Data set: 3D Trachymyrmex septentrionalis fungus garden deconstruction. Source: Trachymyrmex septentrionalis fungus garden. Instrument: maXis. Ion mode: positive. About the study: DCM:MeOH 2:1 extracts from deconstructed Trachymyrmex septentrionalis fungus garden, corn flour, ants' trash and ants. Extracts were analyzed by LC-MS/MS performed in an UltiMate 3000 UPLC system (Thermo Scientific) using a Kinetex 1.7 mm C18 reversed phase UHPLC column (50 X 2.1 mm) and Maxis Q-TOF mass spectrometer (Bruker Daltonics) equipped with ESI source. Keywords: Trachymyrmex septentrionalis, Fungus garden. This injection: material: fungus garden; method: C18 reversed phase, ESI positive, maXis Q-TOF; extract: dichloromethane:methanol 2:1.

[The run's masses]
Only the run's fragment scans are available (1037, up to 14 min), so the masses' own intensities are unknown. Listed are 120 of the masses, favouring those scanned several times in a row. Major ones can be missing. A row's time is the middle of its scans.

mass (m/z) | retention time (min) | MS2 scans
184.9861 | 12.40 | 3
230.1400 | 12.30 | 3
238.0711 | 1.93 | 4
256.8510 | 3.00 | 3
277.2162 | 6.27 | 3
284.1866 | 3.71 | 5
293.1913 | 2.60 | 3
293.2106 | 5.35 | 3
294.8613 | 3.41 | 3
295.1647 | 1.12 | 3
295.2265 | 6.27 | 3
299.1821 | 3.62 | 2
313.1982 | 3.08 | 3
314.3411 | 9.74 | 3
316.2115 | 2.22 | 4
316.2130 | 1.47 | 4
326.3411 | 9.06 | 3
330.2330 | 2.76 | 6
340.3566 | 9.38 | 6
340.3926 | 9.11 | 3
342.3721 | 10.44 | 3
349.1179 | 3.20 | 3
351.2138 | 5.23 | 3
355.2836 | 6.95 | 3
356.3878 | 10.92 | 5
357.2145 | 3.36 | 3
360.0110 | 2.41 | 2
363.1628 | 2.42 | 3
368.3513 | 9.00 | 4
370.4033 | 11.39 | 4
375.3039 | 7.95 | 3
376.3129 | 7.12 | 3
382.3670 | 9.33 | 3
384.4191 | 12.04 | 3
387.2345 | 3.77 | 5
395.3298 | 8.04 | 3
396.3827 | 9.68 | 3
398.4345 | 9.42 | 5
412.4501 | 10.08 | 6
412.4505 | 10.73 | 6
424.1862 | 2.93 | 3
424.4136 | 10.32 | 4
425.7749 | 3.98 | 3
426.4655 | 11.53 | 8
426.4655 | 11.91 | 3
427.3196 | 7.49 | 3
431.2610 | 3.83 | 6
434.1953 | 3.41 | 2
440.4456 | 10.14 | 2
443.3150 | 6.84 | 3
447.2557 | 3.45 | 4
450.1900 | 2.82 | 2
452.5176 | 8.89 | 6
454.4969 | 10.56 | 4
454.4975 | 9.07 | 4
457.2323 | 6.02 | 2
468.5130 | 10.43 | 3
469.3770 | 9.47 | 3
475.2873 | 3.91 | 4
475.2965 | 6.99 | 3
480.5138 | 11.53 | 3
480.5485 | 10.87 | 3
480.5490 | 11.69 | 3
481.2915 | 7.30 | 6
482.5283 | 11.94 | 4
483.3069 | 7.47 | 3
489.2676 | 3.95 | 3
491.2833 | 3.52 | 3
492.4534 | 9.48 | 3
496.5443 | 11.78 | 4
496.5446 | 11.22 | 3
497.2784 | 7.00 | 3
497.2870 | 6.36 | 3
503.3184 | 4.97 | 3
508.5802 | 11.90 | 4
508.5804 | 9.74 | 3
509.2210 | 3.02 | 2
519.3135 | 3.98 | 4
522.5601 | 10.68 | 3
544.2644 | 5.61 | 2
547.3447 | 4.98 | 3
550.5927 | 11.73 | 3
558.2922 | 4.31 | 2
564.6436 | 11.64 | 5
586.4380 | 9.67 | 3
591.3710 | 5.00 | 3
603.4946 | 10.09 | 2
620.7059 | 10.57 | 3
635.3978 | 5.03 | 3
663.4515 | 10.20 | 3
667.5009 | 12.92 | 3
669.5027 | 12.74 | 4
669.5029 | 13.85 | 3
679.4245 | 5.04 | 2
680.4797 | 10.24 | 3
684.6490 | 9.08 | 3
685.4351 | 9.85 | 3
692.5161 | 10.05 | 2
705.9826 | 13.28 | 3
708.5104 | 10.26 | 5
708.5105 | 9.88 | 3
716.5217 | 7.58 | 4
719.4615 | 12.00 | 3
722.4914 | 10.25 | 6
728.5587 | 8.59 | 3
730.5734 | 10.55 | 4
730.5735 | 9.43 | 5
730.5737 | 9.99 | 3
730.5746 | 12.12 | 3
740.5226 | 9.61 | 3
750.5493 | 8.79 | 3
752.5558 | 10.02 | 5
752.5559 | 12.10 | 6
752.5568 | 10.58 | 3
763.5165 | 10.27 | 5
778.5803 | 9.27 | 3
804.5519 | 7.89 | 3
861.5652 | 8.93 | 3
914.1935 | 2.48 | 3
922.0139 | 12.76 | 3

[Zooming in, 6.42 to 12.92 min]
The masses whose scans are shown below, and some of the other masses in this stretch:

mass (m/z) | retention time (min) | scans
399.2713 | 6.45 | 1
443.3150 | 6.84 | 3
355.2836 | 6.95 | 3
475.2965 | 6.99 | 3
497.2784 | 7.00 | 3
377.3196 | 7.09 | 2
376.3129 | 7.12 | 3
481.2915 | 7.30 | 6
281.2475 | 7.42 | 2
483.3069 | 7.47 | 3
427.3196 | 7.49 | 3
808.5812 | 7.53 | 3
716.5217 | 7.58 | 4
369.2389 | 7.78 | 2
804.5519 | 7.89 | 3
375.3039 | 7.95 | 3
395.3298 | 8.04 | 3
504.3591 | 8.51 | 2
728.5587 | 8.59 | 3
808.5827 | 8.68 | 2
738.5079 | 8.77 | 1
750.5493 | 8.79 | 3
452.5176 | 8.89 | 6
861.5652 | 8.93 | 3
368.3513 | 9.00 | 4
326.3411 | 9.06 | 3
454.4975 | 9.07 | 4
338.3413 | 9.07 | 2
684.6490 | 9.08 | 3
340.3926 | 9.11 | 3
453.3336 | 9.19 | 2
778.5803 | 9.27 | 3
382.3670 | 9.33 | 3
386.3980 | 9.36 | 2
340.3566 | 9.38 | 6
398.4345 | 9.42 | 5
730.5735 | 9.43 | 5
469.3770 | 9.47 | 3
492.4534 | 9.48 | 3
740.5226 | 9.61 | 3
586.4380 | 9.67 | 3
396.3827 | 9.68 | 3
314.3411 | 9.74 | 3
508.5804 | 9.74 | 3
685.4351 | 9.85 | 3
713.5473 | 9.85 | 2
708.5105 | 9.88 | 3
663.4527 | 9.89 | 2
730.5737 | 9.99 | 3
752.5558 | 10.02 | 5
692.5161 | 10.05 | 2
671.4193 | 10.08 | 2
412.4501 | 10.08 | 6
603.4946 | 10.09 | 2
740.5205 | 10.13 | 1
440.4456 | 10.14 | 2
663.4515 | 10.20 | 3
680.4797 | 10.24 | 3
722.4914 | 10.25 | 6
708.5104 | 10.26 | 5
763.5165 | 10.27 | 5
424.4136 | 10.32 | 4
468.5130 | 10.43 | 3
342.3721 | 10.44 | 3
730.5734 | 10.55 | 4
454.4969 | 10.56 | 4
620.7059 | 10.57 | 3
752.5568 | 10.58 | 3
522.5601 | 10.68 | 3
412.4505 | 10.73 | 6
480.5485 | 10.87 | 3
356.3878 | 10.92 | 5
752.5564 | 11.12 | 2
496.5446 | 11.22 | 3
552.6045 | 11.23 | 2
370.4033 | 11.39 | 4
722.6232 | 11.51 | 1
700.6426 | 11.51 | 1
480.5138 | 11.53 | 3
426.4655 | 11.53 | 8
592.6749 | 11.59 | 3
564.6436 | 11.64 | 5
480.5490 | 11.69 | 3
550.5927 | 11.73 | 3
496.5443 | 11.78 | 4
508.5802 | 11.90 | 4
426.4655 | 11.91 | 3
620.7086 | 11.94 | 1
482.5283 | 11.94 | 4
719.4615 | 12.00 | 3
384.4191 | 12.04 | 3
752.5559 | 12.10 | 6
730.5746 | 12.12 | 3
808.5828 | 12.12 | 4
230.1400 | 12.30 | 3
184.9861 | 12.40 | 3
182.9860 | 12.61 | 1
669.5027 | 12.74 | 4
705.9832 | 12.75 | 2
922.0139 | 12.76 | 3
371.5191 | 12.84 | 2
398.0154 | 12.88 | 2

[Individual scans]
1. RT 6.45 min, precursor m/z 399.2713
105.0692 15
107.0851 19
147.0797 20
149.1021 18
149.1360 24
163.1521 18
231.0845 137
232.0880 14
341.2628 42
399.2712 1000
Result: Best ion formula, uncertain: C20H40NaO6+. (p = 0.58). Class: Carboxylic acids and derivatives.
Peaks:
399.2712 C20H40NaO6+ (precursor)
231.0845 C8H16NaO6+
107.0851 C8H11+
105.0692 C8H9+
Ranked candidates for C20H40O6 [M+Na]+:
2-[2-[2-(2-dodecoxyethoxy)ethoxy]ethoxy]acetic acid, CCCCCCCCCCCCOCCOCCOCCOCC(=O)O (0.38)
none of these (0.62)

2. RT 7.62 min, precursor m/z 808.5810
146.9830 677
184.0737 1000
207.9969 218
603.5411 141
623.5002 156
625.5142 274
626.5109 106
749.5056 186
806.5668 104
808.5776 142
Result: A weak lead: PC 38:5, C46H82NO8P, [M+H]+. A better scan would help confirm this. (p = 0.59).
Peaks:
623.5002 C34H72O7P+
184.0737 C5H15NO4P+

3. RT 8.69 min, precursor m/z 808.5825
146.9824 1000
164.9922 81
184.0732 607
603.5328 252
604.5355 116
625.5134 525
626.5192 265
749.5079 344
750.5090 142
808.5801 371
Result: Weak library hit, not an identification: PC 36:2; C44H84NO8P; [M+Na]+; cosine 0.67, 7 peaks.

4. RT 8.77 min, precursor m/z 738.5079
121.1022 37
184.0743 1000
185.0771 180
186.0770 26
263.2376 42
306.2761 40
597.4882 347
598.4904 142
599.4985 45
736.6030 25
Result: Composition C41H73NO8P+; not identified further. (p = 1.00).
Peaks:
263.2376 C18H31O+
184.0743 C5H15NO4P+

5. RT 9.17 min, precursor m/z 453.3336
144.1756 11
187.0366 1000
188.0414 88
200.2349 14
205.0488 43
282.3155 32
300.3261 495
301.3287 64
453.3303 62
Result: Composition C28H46NaO3+; not identified further. This ion alone may not settle the call. (p = 0.90).
Peaks:
453.3303 C28H46NaO3+ (precursor)
187.0366 C9H8NaO3+

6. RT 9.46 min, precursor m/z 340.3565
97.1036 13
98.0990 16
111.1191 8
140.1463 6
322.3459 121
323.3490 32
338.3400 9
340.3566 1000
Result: C22H46NO+; most likely C22H45NO as [M+H]+. No structure assigned. (p = 0.92).
Peaks:
340.3566 C22H46NO+ (precursor)
322.3459 C22H44N+ (loss of H2O)
Ranked candidates for C22H45NO [M+H]+:
2-[[(Z)-icos-11-enyl]amino]ethanol, CCCCCCCCC=CCCCCCCCCCCNCCO (0.28)
3-(nonadec-1-enylamino)propan-1-ol, CCCCCCCCCCCCCCCCCC=CNCCCO (0.06)
CCCCCCCCCCCCCCCCC1CCC(O)C(C)N1 (in silico) (0.03)
none of these (0.63)

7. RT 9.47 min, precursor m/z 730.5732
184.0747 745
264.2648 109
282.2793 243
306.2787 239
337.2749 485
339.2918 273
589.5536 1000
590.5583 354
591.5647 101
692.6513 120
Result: Composition C41H81NO7P+; not identified further. (p = 1.00).
Peaks:
589.5536 C39H73O3+
339.2918 C21H39O3+
337.2749 C21H37O3+
306.2787 C20H36NO+
282.2793 C18H36NO+
184.0747 C5H15NO4P+

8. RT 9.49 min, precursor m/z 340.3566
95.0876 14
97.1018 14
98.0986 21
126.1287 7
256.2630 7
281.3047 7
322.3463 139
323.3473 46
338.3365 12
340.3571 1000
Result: C22H46NO+; most likely C22H45NO as [M+H]+. No structure assigned. (p = 0.91).
Peaks:
340.3571 C22H46NO+ (precursor)
322.3463 C22H44N+ (loss of H2O)
256.2630 C16H34NO+ (loss of C6H12)
126.1287 C8H16N+
97.1018 C7H13+
Ranked candidates for C22H45NO [M+H]+:
2-[[(Z)-icos-11-enyl]amino]ethanol, CCCCCCCCC=CCCCCCCCCCCNCCO (0.28)
3-(nonadec-1-enylamino)propan-1-ol, CCCCCCCCCCCCCCCCCC=CNCCCO (0.06)
CCCCCCCCCCCCCCCCC1CCC(O)C(C)N1 (in silico) (0.03)
none of these (0.63)

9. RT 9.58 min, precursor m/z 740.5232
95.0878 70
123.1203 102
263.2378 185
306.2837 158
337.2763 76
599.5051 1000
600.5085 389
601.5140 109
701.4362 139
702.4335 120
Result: Level 3: PE 36:4 | C41H74NO8P | [M+H]+.
Peaks:
599.5051 C39H67O4+
337.2763 C21H37O3+
263.2378 C18H31O+

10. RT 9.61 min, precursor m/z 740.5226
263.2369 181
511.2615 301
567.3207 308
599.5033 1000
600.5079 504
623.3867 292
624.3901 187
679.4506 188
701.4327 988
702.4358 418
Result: Fragments are those of a phosphatidylethanolamine. Mass fits PE 36:4, C41H74NO8P, as [M+H]+.
Peaks:
599.5033 C39H67O4+
263.2369 C18H31O+

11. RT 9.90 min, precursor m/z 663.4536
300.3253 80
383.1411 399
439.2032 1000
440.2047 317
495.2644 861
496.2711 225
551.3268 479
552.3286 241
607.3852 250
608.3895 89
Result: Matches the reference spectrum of Tris(2,4-di-tert-butylphenyl)phosphate. Formula C42H63O4P, ion [M+H]+, structure c1cc(OP(=O)(Oc2ccc(C(C)(C)C)cc2C(C)(C)C)Oc2ccc(C(C)(C)C)cc2C(C)(C)C)c(C(C)(C)C)cc1C(C)(C)C.
Peaks:
551.3268 C34H48O4P+
495.2644 C30H40O4P+
439.2032 C26H32O4P+
383.1411 C22H24O4P+

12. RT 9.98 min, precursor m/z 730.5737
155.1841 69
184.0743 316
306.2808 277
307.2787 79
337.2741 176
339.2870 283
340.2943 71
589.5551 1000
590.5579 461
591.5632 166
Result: Composition C41H81NO7P+; not identified further. (p = 1.00).
Peaks:
589.5551 C39H73O3+
337.2741 C21H37O3+
306.2808 C20H36NO+
184.0743 C5H15NO4P+

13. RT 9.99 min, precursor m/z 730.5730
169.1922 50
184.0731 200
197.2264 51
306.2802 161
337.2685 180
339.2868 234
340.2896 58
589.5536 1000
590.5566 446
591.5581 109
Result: Composition C41H81NO7P+; not identified further. (p = 1.00).
Peaks:
589.5536 C39H73O3+
306.2802 C20H36NO+
197.2264 C14H29+
184.0731 C5H15NO4P+

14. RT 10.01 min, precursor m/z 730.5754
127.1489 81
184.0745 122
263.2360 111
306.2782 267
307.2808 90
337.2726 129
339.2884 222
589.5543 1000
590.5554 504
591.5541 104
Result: Composition C41H81NO7P+; not identified further. (p = 1.00). Class: Glycerophospholipids.
Peaks:
590.5554 C38H72NO3+
589.5543 C39H73O3+
339.2884 C21H39O3+
337.2726 C21H37O3+
306.2782 C20H36NO+
184.0745 C5H15NO4P+
127.1489 C9H19+

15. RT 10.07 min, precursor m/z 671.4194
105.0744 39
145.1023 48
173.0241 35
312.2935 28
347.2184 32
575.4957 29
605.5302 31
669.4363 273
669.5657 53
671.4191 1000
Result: By mass alone: 145.1023 C11H13+.

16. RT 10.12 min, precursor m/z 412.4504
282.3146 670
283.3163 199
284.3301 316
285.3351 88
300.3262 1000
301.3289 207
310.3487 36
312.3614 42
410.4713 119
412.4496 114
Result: Best ion formula, uncertain: C27H58NO+. (p = 0.74).
Peaks:
412.4496 C27H58NO+ (precursor)
300.3262 C19H42NO+
282.3146 C19H40N+

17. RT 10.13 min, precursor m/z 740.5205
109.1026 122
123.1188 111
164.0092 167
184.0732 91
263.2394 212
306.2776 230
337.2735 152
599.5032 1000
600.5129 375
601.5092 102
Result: Composition C41H75NO8P+; not identified further. (p = 0.97).
Peaks:
600.5129 C35H71NO4P+
599.5032 C39H67O4+
337.2735 C21H37O3+
263.2394 C18H31O+
184.0732 C5H15NO4P+
109.1026 C8H13+

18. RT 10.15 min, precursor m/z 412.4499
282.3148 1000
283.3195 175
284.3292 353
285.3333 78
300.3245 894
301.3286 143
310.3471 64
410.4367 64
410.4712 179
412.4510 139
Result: Composition C27H58NO+; not identified further. A better scan would help confirm this.

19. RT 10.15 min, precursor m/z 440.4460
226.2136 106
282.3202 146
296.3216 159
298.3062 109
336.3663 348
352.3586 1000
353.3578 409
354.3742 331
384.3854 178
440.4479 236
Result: Best ion formula, uncertain: C28H58NO2+. (p = 0.68).
Peaks:
440.4479 C28H58NO2+ (precursor)
384.3854 C24H50NO2+ (loss of C4H8)
354.3742 C23H48NO+ (loss of C5H10O)
352.3586 C23H46NO+ (loss of C5H12O)

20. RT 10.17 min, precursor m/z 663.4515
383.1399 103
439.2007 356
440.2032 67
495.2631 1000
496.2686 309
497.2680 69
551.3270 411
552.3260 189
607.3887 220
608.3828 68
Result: Best ion formula, uncertain: C42H64O4P+. This ion alone may not settle the call.

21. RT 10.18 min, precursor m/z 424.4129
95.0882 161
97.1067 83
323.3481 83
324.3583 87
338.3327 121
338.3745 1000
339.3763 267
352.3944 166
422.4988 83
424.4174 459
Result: Best ion formula, uncertain: C27H54NO2+. A better scan would help confirm this. Much of the strong signal is not assigned to this ion.

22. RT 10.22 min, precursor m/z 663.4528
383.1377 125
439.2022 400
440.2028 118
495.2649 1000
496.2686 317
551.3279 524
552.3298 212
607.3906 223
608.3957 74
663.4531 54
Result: [M+H]+ of Tris(2,4-di-tert-butylphenyl)phosphate (C42H63O4P); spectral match. c1cc(OP(=O)(Oc2ccc(C(C)(C)C)cc2C(C)(C)C)Oc2ccc(C(C)(C)C)cc2C(C)(C)C)c(C(C)(C)C)cc1C(C)(C)C.
Peaks:
663.4531 C42H64O4P+ (precursor)
607.3906 C38H56O4P+ (loss of C4H8)
551.3279 C34H48O4P+
495.2649 C30H40O4P+
439.2022 C26H32O4P+

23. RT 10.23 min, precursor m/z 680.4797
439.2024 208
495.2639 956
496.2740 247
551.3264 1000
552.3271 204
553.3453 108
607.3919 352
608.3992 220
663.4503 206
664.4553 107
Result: Comes out with scan 22, and together they fit one molecule, C42H63O4P, as [M+H]+ there and [M+NH4]+ here. That would make the ion C42H67NO4P+.

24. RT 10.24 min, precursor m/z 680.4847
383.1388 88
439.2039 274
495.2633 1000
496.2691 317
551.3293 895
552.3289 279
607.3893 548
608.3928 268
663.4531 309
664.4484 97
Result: Appears at about the same time as scan 22, and together they fit one molecule, C42H63O4P, as [M+H]+ there and [M+NH4]+ here. So this ion is probably C42H67NO4P+.
Peaks:
664.4484 C41H63NO4P+ (loss of CH4)
663.4531 C42H64O4P+ (loss of NH3)
607.3893 C38H56O4P+ (loss of C4H11N)
552.3289 C33H47NO4P+
551.3293 C34H48O4P+
439.2039 C26H32O4P+

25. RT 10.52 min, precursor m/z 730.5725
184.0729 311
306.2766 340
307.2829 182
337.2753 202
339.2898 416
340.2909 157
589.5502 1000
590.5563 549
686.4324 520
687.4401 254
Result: Composition C41H81NO7P+; not identified further. (p = 0.97). Class: Glycerophospholipids.
Peaks:
339.2898 C21H39O3+
337.2753 C21H37O3+
184.0729 C5H15NO4P+

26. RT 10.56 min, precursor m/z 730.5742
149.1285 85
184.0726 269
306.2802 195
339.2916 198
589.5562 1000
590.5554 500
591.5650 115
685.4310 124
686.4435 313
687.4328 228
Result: Composition C41H81NO7P+; not identified further. (p = 1.00).
Peaks:
590.5554 C38H72NO3+
589.5562 C39H73O3+
339.2916 C21H39O3+
306.2802 C20H36NO+

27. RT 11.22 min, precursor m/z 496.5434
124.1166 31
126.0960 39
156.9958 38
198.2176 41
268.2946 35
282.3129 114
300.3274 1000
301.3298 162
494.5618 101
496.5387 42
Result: Composition C33H70NO+; not identified further. (p = 1.00).
Peaks:
300.3274 C19H42NO+

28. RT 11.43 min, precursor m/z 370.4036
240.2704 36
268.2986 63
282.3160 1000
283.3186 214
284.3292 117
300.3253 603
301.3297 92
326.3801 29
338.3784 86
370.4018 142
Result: Composition C24H52NO+; not identified further. (p = 0.99). Class: Organonitrogen compounds.
Peaks:
370.4018 C24H52NO+ (precursor)
338.3784 C23H48N+ (loss of CH4O)
300.3253 C19H42NO+ (loss of C5H10)
282.3160 C19H40N+ (loss of C5H12O)

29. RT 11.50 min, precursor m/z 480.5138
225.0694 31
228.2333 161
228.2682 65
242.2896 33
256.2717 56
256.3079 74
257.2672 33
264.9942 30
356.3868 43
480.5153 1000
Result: [M+H]+ of C32H65NO; a weak lead is N-octadecyltetradecanamide, CCCCCCCCCCCCCCCCCCNC(=O)CCCCCCCCCCCCC or something close to it.

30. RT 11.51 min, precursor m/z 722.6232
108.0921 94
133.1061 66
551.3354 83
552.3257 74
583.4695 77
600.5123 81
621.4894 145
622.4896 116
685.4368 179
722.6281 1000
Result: Best ion formula, uncertain: C42H85NNaO6+. This ion alone may not settle the call.

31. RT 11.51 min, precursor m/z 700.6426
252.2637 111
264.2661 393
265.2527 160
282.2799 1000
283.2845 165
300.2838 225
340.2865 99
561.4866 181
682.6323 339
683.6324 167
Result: A weak lead: Cer 42:0;O5, C42H85NO6, [M+H]+. (p = 0.58).
Peaks:
682.6323 C42H84NO5+ (loss of H2O)
340.2865 C20H38NO3+
300.2838 C22H36+•
282.2799 C18H36NO+
265.2527 C18H33O+

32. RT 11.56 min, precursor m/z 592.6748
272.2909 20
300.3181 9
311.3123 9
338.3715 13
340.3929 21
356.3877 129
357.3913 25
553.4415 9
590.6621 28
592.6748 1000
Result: Best ion formula, uncertain: C41H86N+.

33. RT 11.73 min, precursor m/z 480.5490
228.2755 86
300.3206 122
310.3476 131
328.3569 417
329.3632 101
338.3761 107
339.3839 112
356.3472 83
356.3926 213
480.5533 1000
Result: Best ion formula, uncertain: C33H70N+. A better scan would help confirm this.

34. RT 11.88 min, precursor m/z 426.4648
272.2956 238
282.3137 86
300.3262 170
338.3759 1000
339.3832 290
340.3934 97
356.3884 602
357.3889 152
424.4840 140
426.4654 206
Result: Best ion formula, uncertain: C28H60NO+.

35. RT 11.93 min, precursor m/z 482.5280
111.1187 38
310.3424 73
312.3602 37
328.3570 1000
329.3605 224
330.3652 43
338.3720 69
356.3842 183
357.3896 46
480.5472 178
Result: Composition C32H68NO+; not identified further. A better scan would help confirm this. (p = 0.97).
Peaks:
328.3570 C21H46NO+

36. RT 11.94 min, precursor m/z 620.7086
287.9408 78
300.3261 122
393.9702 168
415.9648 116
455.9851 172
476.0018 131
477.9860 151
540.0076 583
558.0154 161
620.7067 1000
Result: Reads as inorganic or metal-containing ion. (p = 0.80)

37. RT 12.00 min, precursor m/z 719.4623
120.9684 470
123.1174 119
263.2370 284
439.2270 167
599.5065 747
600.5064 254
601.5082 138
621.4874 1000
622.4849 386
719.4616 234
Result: C39H69NaO8P+; most likely C39H69O8P as [M+Na]+. No structure assigned. (p = 0.93).
Peaks:
719.4616 C39H69NaO8P+ (precursor)
621.4874 C39H66NaO4+ (loss of H3PO4)
599.5065 C37H68NaO4+
439.2270 C23H36O6P+
123.1174 C9H15+
120.9684 C2H2O4P+

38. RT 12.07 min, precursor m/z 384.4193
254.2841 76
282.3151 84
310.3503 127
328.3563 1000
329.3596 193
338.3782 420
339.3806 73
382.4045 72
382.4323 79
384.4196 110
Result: Ranked ion formulas (unconfirmed): C25H54NO+ 0.71. If right, neutral C25H53NO, [M+H]+. Under C25H54NO+: assigned product ions: 338.3782 C23H48N+, 328.3563 C21H46NO+, 282.3151 C19H40N+, 254.2841 C17H36N+. Neutral losses: C2H6O to 338.3782.

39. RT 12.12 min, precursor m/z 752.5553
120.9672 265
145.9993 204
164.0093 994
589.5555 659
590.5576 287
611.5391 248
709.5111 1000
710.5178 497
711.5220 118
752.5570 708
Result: Composition C41H80NNaO7P+; not identified further. (p = 0.95). Class: Glycerophospholipids.
Peaks:
611.5391 C39H72NaO3+
164.0093 C2H8NNaO4P+
145.9993 C2H6NNaO3P+

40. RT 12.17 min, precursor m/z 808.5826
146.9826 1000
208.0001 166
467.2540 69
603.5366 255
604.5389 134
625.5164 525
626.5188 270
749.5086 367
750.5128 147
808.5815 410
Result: Composition C44H84NNaO8P+; not identified further. (p = 0.95).
Peaks:
808.5815 C44H84NNaO8P+ (precursor)
749.5086 C41H75NaO8P+ (loss of C3H9N)
467.2540 C23H41NaO6P+
146.9826 C2H5NaO4P+

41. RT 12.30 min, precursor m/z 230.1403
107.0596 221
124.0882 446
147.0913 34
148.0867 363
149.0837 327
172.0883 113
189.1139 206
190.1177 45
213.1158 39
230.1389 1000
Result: Ranked ion formulas (unconfirmed): C12H16N5+ 0.88. Under C12H16N5+: fragment formulas: 189.1139 C10H13N4+, 172.0883 C10H10N3+, 149.0837 C7H9N4+, 148.0867 C8H10N3+, 147.0913 C9H11N2+, 124.0882 C6H10N3+.

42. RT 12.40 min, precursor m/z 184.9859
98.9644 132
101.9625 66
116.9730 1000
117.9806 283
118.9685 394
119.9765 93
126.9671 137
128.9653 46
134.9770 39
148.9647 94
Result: Reads as inorganic or metal-containing ion. (p = 0.80)

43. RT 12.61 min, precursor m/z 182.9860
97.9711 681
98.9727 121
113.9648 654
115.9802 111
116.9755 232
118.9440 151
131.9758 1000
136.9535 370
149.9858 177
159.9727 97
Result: Reads as inorganic or metal-containing ion. (p = 0.80)

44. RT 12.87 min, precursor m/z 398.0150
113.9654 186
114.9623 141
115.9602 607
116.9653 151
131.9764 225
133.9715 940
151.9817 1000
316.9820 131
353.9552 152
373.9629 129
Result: Reads as inorganic or metal-containing ion. (p = 0.80)

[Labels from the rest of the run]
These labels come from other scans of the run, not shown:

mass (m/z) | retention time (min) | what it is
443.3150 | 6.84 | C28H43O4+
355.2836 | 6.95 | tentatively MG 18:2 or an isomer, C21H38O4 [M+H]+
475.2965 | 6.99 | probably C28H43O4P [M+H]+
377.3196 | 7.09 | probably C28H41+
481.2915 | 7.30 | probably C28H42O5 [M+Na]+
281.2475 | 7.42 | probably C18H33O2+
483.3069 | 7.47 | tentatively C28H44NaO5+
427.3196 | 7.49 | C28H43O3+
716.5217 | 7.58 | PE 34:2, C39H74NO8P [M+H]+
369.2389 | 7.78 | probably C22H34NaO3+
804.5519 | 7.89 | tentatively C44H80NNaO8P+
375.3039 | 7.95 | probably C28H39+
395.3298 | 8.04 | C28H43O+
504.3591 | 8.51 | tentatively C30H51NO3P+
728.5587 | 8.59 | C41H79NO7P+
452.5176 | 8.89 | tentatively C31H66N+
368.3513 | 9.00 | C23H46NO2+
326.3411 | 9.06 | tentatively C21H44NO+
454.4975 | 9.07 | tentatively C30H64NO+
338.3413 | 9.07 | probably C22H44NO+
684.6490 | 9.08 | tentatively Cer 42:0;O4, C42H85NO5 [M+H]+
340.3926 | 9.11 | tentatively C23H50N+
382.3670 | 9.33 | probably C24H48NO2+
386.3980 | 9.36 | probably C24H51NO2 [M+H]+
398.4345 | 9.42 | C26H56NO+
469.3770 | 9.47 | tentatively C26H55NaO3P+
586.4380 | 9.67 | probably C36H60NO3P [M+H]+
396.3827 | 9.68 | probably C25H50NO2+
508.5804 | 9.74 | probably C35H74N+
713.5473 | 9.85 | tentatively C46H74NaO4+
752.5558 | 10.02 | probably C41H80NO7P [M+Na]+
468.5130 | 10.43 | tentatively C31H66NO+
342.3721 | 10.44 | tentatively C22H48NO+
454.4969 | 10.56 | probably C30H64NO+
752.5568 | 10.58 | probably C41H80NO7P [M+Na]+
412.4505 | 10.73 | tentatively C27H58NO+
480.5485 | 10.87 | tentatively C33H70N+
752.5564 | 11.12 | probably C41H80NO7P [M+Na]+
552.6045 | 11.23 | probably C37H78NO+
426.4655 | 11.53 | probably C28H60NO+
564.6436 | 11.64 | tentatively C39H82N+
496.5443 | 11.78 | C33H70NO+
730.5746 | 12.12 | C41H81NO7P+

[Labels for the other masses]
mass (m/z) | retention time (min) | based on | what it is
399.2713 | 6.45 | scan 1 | tentatively C20H40NaO6+
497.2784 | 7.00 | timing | probably [M+Na]+ of the molecule that gives 475.2965 (C28H43O4P)
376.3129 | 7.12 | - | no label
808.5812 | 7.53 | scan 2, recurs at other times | tentatively PC 38:5, C46H82NO8P [M+H]+ (perhaps background, or a peak's tail)
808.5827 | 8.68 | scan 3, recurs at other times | no label (perhaps background, or a peak's tail)
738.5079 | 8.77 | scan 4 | C41H73NO8P+
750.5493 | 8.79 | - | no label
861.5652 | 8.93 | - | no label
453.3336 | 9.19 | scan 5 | probably C28H46NaO3+
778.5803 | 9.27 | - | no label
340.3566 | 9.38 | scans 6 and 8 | probably C22H45NO [M+H]+
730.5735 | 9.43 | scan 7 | C41H81NO7P+
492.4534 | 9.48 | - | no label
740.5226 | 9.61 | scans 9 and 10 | PE 36:4, C41H74NO8P [M+H]+
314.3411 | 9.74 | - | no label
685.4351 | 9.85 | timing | probably [M+Na]+ of the molecule that gives 663.4527 (putatively Tris(2,4-di-tert-butylphenyl)phosphate), usually a lab contaminant
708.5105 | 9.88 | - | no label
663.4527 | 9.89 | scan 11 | putatively Tris(2,4-di-tert-butylphenyl)phosphate, C42H63O4P [M+H]+, usually a lab contaminant
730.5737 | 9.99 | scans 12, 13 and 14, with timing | probably [M+H]+ of the molecule that gives 752.5558 (C41H80NO7P)
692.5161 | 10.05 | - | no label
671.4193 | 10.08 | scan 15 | no label
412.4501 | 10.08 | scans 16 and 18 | tentatively C27H58NO+
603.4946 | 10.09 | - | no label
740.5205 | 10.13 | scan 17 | C41H75NO8P+
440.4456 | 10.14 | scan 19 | tentatively C28H58NO2+
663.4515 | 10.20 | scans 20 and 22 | putatively Tris(2,4-di-tert-butylphenyl)phosphate, C42H63O4P [M+H]+, usually a lab contaminant
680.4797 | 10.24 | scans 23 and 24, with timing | probably [M+NH4]+ of the molecule that gives 663.4515 (putatively Tris(2,4-di-tert-butylphenyl)phosphate), usually a lab contaminant
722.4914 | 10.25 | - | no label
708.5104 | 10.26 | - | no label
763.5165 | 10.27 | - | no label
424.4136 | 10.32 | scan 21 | tentatively C27H54NO2+ (the spectrum may be mixed)
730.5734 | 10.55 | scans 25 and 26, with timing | probably [M+H]+ of the molecule that gives 752.5568 (C41H80NO7P)
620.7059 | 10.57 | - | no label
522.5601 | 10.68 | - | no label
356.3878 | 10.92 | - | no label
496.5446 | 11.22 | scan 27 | C33H70NO+
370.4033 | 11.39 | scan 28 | C24H52NO+
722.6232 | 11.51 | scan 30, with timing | probably [M+Na]+ of the molecule that gives 700.6426 (tentatively Cer 42:0;O5)
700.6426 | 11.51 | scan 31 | tentatively Cer 42:0;O5, C42H85NO6 [M+H]+
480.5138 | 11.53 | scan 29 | tentatively N-octadecyltetradecanamide or an isomer, C32H65NO [M+H]+, usually a lab contaminant
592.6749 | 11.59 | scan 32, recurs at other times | tentatively C41H86N+ (perhaps background, or a peak's tail)
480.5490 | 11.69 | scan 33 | tentatively C33H70N+
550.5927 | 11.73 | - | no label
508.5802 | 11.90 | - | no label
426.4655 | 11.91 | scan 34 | tentatively C28H60NO+
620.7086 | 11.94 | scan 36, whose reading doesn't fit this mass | no label
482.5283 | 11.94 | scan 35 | probably C32H68NO+
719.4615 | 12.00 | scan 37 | probably C39H69O8P [M+Na]+
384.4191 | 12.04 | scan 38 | no label
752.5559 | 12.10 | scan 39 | C41H80NNaO7P+
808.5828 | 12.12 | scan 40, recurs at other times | C44H84NNaO8P+ (perhaps background, or a peak's tail)
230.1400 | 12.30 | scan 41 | no label
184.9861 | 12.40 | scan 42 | probably an inorganic or metal-containing ion
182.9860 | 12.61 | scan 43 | probably an inorganic or metal-containing ion
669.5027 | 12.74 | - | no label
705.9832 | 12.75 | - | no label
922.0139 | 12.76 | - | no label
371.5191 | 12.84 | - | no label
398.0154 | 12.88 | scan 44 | probably an inorganic or metal-containing ion

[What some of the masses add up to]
- At 6.99 min, 2 masses probably come from one molecule, C28H43O4P: 475.2965 [M+H]+ and 497.2784 [M+Na]+.
- At 9.89 min, 2 masses probably come from one molecule, putatively Tris(2,4-di-tert-butylphenyl)phosphate (C42H63O4P), usually a lab contaminant: 663.4527 [M+H]+ and 685.4351 [M+Na]+.
- At 10.02 min, 2 masses probably come from one molecule, C41H80NO7P: 752.5558 [M+Na]+ and 730.5737 [M+H]+.
- At 10.20 min, 2 masses probably come from one molecule, putatively Tris(2,4-di-tert-butylphenyl)phosphate (C42H63O4P), usually a lab contaminant: 663.4515 [M+H]+ and 680.4797 [M+NH4]+.
- At 10.58 min, 2 masses probably come from one molecule, C41H80NO7P: 752.5568 [M+Na]+ and 730.5734 [M+H]+.
- At 11.51 min, 2 masses probably come from one molecule, tentatively Cer 42:0;O5 (C42H85NO6): 700.6426 [M+H]+ and 722.6232 [M+Na]+.